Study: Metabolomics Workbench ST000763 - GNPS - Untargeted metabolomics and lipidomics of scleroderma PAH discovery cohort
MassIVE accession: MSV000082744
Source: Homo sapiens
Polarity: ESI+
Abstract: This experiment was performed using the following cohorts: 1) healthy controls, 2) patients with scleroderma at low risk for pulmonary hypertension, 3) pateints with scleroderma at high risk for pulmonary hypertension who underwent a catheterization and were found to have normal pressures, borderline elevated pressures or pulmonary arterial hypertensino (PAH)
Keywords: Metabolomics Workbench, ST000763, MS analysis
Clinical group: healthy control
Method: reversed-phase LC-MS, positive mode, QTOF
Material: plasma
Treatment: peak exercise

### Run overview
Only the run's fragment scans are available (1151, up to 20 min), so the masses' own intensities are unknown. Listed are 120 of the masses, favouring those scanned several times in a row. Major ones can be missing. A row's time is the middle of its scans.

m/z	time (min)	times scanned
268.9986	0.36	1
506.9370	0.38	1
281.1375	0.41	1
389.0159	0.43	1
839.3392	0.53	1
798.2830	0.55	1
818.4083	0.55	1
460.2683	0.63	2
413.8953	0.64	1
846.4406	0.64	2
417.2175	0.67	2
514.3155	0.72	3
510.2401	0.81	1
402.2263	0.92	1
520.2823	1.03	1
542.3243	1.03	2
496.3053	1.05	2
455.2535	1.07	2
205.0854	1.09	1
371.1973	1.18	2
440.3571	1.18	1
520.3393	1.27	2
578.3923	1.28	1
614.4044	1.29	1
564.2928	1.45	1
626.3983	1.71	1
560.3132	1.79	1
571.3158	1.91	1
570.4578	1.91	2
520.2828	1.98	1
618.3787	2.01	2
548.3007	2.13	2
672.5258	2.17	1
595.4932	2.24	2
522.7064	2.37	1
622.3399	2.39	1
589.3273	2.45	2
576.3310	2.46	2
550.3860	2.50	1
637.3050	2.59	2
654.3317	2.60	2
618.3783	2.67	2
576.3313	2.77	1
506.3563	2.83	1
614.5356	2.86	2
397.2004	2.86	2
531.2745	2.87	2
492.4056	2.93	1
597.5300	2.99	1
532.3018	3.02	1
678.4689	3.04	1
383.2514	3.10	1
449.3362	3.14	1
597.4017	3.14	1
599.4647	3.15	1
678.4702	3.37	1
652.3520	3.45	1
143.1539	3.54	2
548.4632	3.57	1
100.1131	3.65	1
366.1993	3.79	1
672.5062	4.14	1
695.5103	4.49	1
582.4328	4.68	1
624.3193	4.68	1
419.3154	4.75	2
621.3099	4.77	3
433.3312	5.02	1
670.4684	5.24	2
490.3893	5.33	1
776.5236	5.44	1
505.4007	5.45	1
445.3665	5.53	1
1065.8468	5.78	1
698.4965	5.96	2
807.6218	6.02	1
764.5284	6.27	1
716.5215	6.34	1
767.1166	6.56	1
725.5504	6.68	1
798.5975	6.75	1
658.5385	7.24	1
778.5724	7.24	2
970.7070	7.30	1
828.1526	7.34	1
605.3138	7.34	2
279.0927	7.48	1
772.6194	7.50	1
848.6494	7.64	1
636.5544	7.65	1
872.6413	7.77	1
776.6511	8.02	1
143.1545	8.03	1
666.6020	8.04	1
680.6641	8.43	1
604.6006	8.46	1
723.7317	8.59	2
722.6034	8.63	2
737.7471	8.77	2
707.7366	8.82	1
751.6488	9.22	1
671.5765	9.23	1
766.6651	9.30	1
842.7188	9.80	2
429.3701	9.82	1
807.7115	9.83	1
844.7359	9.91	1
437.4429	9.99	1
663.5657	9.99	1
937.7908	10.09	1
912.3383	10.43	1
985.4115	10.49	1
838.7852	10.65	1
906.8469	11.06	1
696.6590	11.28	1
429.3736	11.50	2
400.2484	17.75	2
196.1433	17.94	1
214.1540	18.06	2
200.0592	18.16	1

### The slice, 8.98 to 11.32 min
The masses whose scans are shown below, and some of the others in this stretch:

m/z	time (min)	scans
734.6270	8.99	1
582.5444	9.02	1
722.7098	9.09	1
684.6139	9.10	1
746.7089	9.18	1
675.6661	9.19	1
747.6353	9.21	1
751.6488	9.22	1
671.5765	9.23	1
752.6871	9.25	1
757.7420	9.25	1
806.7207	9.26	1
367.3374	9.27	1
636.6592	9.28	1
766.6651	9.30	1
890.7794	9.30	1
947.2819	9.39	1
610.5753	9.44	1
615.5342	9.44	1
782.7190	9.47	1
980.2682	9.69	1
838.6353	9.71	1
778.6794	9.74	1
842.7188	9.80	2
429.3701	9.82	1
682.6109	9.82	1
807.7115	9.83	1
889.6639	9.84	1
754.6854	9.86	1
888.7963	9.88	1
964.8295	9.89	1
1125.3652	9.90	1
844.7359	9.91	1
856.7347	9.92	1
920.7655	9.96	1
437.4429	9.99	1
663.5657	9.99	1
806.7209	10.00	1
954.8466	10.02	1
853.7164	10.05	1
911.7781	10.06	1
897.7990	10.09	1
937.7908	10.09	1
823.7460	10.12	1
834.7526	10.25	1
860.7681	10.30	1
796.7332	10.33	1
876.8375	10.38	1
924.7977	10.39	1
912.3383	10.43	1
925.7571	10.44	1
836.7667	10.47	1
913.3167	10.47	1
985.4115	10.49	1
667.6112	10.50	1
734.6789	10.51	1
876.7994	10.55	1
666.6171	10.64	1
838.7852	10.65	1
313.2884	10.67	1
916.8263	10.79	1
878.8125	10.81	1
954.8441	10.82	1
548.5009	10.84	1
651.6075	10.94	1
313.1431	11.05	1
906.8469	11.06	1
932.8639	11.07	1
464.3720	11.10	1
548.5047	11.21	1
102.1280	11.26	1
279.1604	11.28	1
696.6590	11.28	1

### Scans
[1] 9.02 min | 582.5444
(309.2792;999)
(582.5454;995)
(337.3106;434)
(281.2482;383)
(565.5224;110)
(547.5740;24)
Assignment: Ion C36H72NO4+, likely [M+NH4]+ of C36H68O4; structure open.
Peak formulas, by exact mass: 582.5454 = precursor; 565.5224 = C36H69O4+; 337.3106 = C22H41O2+; 309.2792 = C20H37O2+; 281.2482 = C18H33O2+

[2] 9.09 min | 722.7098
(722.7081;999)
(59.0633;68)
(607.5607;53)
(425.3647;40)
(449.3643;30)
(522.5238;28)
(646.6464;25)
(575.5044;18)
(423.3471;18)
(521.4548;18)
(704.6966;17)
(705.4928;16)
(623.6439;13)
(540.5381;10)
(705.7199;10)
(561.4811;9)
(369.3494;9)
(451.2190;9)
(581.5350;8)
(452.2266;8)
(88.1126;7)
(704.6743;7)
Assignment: Low-mass fragments fit 88.1126 C5H14N+. No formula scored well. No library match.

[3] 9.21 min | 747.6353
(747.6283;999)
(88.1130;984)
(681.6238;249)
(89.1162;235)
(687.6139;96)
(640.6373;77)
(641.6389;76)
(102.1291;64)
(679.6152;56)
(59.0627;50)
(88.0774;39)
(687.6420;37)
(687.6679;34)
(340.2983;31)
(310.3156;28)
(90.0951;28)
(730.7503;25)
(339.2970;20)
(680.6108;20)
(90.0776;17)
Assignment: Low-mass fragments fit 102.1291 C6H16N+, 88.1130 C5H14N+. Tentative formulas, best first: C42H88N2O6P+ 0.16. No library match.

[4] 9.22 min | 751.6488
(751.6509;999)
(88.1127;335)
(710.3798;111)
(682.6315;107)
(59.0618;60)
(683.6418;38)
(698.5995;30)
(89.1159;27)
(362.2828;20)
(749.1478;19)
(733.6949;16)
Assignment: Low-mass fragments fit 88.1127 C5H14N+, 59.0618 C2H7N2+. No formula scored well. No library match.

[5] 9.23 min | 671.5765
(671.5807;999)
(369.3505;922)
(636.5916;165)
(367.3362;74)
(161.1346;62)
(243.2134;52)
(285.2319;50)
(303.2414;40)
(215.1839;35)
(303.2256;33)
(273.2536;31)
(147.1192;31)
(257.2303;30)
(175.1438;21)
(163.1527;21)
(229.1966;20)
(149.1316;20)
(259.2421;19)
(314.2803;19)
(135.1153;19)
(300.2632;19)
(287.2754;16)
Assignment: Probably CE 20:5, C47H74O2, as [M+H]+.
Peak formulas, by exact mass: 671.5807 = precursor; 369.3505 = C27H45+; 367.3362 = C27H43+

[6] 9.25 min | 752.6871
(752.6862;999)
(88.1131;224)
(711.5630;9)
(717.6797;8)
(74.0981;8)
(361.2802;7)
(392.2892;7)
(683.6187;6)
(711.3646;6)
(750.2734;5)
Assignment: Low-mass fragments fit 88.1131 C5H14N+. Tentative formulas, best first: C50H90NO3+ 0.36. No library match.

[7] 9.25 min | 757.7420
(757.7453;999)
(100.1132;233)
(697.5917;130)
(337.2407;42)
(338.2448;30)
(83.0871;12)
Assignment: Low-mass fragments fit 100.1132 C6H14N+, 83.0871 C6H11+. No formula scored well. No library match.

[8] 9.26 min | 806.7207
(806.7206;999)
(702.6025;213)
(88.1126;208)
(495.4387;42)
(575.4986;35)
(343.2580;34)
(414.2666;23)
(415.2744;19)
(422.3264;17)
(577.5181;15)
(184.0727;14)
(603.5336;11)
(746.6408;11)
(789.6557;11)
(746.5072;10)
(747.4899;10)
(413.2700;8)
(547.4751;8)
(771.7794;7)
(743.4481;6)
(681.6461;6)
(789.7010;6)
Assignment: Composition C50H96NO6+; not identified further.

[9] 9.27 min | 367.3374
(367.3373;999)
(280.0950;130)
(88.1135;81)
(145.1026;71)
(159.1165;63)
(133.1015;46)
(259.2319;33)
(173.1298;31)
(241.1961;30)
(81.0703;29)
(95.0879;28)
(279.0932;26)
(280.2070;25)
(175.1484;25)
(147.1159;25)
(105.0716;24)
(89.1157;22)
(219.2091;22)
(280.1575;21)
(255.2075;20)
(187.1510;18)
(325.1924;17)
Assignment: Low-mass fragments fit 145.1026 C11H13+, 133.1015 C10H13+, 88.1135 C5H14N+, 81.0703 C6H9+. No formula scored well. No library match.

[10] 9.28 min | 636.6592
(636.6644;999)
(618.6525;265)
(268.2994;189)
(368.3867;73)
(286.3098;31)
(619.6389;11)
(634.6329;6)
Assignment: Tentatively N-[(2S,3R)-3-hydroxyoctadecan-2-yl]tetracosanamide, CCCCCCCCCCCCCCCCCCCCCCCC(=O)NC(C)C(O)CCCCCCCCCCCCCCC or a related isomer (C42H85NO2, [M+H]+).
Peak formulas, by exact mass: 636.6644 = precursor; 619.6389 = C42H83O2+; 618.6525 = C42H84NO+; 368.3867 = C24H50NO+; 286.3098 = C18H40NO+; 268.2994 = C18H38N+

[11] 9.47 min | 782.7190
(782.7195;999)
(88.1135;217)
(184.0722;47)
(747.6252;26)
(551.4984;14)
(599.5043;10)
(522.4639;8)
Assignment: Composition C48H96NO6+; not identified further.

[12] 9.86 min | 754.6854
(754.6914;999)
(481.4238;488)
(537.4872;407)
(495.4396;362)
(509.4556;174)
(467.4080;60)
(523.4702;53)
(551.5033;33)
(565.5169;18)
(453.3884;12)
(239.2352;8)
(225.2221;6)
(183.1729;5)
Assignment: Best ion formula, uncertain: C46H92NO6+.
Peak formulas, by exact mass: 754.6914 = precursor; 551.5033 = C35H67O4+; 537.4872 = C34H65O4+; 523.4702 = C33H63O4+; 509.4556 = C32H61O4+; 495.4396 = C31H59O4+; 481.4238 = C30H57O4+; 467.4080 = C29H55O4+

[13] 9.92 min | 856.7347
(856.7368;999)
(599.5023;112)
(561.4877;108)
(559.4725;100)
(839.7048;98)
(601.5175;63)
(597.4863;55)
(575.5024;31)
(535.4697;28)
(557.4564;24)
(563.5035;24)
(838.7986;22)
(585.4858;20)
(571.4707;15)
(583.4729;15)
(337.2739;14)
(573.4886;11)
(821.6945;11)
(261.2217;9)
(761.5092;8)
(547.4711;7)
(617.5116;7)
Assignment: Composition C54H98NO6+; not identified further. Class: Glycerolipids.
Peak formulas, by exact mass: 856.7368 = precursor; 617.5116 = C39H69O5+; 601.5175 = C39H69O4+; 599.5023 = C39H67O4+; 597.4863 = C39H65O4+; 585.4858 = C38H65O4+; 583.4729 = C38H63O4+; 575.5024 = C37H67O4+; 573.4886 = C37H65O4+; 571.4707 = C37H63O4+; 563.5035 = C36H67O4+; 561.4877 = C36H65O4+; 559.4725 = C36H63O4+; 557.4564 = C36H61O4+; 547.4711 = C35H63O4+; 535.4697 = C34H63O4+; 337.2739 = C21H37O3+; 261.2217 = C18H29O+

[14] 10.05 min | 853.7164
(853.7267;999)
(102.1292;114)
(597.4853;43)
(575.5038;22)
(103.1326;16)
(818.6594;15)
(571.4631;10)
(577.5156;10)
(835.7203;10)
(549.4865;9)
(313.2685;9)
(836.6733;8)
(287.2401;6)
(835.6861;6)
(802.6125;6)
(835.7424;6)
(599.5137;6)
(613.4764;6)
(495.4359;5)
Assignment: Composition C53H98NaO6+; not identified further.

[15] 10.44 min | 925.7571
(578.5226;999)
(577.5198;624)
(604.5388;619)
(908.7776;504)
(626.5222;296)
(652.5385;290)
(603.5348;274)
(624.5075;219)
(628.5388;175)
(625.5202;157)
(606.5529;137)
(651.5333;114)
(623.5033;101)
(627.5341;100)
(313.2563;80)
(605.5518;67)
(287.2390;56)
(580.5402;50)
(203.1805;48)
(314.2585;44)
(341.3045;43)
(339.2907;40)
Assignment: Best ion formula, uncertain: C57H106KO6+.
Peak formulas, by exact mass: 651.5333 = C38H76KO5+; 627.5341 = C41H71O4+; 625.5202 = C36H74KO5+; 623.5033 = C36H72KO5+; 605.5518 = C39H73O4+; 603.5348 = C39H71O4+; 577.5198 = C37H69O4+; 341.3045 = C21H41O3+; 287.2390 = C20H31O+; 203.1805 = C15H23+

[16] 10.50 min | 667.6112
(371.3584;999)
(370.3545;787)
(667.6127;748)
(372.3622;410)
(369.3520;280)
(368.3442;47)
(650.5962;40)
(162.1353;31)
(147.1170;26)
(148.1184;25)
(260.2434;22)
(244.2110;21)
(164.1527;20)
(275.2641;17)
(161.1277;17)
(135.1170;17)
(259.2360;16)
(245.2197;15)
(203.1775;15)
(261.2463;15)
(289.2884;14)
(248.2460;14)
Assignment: Tentative formulas, best first: C44H79N2O2+ 0.67. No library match.

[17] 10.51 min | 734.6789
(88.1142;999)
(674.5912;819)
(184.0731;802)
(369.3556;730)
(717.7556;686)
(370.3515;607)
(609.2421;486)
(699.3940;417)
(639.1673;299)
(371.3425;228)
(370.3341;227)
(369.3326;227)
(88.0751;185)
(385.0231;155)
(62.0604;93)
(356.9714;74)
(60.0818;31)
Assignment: Precursor ion composition C50H88NO2+; no structure assigned.
Peak formulas, by exact mass: 88.0751 = C4H10NO+; 62.0604 = C2H8NO+

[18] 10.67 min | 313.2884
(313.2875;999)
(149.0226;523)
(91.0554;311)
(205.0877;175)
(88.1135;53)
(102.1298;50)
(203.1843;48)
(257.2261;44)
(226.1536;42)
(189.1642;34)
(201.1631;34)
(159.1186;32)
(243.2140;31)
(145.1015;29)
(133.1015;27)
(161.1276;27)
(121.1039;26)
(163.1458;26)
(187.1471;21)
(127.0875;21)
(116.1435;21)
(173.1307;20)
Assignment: Low-mass fragments fit 145.1015 C11H13+, 133.1015 C10H13+, 91.0554 C7H7+, 88.1135 C5H14N+. Possible markers: 91.0554 (benzyl or tropylium). No formula scored well. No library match.

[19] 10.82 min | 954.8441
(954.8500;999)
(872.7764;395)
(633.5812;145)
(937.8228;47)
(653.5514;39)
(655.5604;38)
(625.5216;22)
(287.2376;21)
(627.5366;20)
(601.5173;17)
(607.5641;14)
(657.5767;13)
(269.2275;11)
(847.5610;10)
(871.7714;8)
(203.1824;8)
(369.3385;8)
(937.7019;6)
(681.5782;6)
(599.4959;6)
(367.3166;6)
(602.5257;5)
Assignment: Best ion formula, uncertain: C61H112NO6+. Class: Glycerolipids.
Peak formulas, by exact mass: 954.8500 = precursor; 937.8228 = C61H109O6+; 872.7764 = C55H102NO6+; 653.5514 = C43H73O4+; 633.5812 = C41H77O4+; 627.5366 = C41H71O4+; 625.5216 = C41H69O4+; 601.5173 = C39H69O4+; 287.2376 = C20H31O+

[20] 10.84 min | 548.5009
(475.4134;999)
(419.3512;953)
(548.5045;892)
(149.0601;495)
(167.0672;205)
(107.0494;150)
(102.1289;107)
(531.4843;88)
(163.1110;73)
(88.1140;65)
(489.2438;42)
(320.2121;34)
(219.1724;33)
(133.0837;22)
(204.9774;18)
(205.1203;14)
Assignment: Likely Irganox 1076, CCCCCCCCCCCCCCCCCCOC(=O)CCc1cc(C(C)(C)C)c(O)c(C(C)(C)C)c1 or a close isomer (C35H62O3, [M+NH4]+). Class: Fatty Acyls.
Candidates for C35H62O3 [M+NH4]+, with the chance of each: Irganox 1076, CCCCCCCCCCCCCCCCCCOC(=O)CCc1cc(C(C)(C)C)c(O)c(C(C)(C)C)c1: 43%; octadecyl 3-(2,3-ditert-butyl-4-hydroxyphenyl)propanoate, CCCCCCCCCCCCCCCCCCOC(=O)CCc1ccc(O)c(C(C)(C)C)c1C(C)(C)C: 3%; something else: 54%
Peak formulas, by exact mass: 548.5045 = precursor; 475.4134 = C31H55O3+; 419.3512 = C27H47O3+; 163.1110 = C11H15O+; 149.0601 = C9H9O2+; 107.0494 = C7H7O+

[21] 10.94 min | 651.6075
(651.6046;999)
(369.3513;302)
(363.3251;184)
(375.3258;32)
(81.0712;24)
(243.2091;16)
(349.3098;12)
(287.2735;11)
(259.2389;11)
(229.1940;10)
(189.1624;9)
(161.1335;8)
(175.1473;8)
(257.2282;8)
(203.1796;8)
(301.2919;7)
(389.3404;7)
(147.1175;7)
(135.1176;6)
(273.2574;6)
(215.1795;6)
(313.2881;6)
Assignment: Tentatively the lipid CE 18:1 (C45H78O2, [M+H]+).
Peak formulas, by exact mass: 651.6046 = precursor; 375.3258 = C25H43O2+; 369.3513 = C27H45+; 363.3251 = C24H43O2+; 349.3098 = C23H41O2+; 243.2091 = C18H27+; 81.0712 = C6H9+

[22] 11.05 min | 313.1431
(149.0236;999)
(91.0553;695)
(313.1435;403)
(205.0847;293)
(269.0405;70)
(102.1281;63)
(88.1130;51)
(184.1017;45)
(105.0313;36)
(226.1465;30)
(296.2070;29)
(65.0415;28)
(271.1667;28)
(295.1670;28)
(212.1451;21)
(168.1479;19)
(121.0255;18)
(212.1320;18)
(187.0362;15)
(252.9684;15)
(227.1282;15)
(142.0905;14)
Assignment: Low-mass fragments fit 102.1281 C6H16N+, 91.0553 C7H7+, 88.1130 C5H14N+. Possible markers: 91.0553 (benzyl or tropylium). No formula scored well. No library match.

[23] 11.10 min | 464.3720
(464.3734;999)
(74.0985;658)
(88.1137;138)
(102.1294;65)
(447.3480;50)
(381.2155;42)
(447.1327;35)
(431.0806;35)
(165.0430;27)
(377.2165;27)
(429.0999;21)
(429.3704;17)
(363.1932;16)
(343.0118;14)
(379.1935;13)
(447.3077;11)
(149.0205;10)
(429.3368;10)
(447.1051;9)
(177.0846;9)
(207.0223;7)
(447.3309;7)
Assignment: Best ion formula, uncertain: C28H50NO4+. This scan alone may not settle the call.

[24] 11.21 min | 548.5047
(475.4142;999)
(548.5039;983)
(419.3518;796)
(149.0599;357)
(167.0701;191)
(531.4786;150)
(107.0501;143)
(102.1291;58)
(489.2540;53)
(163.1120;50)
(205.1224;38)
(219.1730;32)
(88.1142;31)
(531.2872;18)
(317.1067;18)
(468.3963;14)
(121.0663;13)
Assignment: Likely Irganox 1076, CCCCCCCCCCCCCCCCCCOC(=O)CCc1cc(C(C)(C)C)c(O)c(C(C)(C)C)c1 or a close isomer (C35H62O3, [M+NH4]+). Class: Fatty Acyls.
Candidates for C35H62O3 [M+NH4]+, with the chance of each: Irganox 1076, CCCCCCCCCCCCCCCCCCOC(=O)CCc1cc(C(C)(C)C)c(O)c(C(C)(C)C)c1: 41%; something else: 59%
Peak formulas, by exact mass: 548.5039 = precursor; 531.4786 = C35H63O3+; 475.4142 = C31H55O3+; 419.3518 = C27H47O3+; 167.0701 = C9H11O3+; 163.1120 = C11H15O+; 149.0599 = C9H9O2+; 107.0501 = C7H7O+

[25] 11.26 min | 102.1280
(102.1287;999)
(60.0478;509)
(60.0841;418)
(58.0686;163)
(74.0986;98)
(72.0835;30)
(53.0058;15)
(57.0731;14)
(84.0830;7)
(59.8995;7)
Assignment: Best ion formula, uncertain: C6H16N+. Some main peaks are unassigned, so the spectrum may be mixed.

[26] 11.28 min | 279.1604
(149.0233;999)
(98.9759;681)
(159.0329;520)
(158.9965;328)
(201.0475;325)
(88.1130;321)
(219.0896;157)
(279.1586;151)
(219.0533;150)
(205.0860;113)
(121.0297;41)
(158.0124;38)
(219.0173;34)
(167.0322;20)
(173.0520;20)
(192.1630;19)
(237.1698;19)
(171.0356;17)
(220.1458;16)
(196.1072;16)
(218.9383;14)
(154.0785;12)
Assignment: Reads as calcium adduct ion (CaC10H27N2O4+).

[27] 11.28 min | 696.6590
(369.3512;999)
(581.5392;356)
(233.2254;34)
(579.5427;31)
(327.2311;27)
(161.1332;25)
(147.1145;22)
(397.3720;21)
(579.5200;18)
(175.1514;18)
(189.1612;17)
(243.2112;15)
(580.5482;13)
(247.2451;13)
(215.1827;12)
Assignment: Tentatively the lipid CE 20:1 (C47H82O2, [M+NH4]+).
Peak formulas, by exact mass: 369.3512 = C27H45+

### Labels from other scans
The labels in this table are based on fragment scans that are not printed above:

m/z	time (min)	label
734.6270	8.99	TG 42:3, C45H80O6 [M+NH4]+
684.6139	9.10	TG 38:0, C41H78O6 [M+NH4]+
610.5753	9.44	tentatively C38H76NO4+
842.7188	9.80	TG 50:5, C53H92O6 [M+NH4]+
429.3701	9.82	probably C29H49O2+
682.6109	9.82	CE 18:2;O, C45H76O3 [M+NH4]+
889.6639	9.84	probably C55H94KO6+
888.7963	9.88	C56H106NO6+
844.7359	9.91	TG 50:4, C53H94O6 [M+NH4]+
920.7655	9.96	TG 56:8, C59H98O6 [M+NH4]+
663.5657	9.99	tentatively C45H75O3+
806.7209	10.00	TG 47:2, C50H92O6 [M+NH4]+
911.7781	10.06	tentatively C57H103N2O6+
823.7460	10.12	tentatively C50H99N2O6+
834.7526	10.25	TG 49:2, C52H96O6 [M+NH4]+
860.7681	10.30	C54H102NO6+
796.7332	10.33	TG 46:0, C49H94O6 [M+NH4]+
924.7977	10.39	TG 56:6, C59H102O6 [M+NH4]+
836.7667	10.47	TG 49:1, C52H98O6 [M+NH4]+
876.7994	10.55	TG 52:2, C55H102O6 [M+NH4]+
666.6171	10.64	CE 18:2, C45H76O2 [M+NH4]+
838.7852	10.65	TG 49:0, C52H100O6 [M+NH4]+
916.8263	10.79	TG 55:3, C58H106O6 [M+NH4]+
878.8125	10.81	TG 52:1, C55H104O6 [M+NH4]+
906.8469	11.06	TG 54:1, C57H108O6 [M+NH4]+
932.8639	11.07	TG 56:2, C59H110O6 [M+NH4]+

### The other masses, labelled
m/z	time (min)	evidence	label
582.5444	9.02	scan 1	probably C36H68O4 [M+NH4]+
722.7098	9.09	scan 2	no label
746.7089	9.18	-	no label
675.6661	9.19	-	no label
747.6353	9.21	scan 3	no label
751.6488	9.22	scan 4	no label
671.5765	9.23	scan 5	likely CE 20:5, C47H74O2 [M+H]+
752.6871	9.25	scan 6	no label
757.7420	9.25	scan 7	no label
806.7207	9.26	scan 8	probably C50H96NO6+
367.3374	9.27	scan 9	no label
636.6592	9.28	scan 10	tentatively N-[(2S,3R)-3-hydroxyoctadecan-2-yl]tetracosanamide or an isomer, C42H85NO2 [M+H]+
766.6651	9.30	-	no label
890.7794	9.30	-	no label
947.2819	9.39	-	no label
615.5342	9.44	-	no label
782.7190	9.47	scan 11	C48H96NO6+
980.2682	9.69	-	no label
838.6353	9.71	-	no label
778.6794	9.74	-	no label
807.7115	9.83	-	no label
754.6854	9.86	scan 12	tentatively C46H92NO6+
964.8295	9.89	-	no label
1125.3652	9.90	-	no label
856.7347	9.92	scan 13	C54H98NO6+
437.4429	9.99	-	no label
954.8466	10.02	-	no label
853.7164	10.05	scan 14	probably C53H98NaO6+
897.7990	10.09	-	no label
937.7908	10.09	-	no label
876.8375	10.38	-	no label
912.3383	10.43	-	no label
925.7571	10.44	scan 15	tentatively C57H106KO6+
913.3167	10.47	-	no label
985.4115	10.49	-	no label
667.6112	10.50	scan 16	no label
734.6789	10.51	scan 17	C50H88NO2+
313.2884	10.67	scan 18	no label
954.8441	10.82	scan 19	tentatively C61H112NO6+
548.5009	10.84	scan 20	likely Irganox 1076 or an isomer, C35H62O3 [M+NH4]+, usually a lab contaminant
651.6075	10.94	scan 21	tentatively CE 18:1, C45H78O2 [M+H]+
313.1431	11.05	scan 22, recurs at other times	no label (perhaps background, or a peak's tail)
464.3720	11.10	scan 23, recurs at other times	tentatively C28H50NO4+ (perhaps background, or a peak's tail)
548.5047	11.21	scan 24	likely Irganox 1076 or an isomer, C35H62O3 [M+NH4]+, usually a lab contaminant
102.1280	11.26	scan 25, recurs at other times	tentatively C6H16N+ (the spectrum may be mixed) (perhaps background, or a peak's tail)
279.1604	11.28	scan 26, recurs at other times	probably a calcium adduct ion (perhaps background, or a peak's tail)
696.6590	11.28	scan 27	tentatively CE 20:1, C47H82O2 [M+NH4]+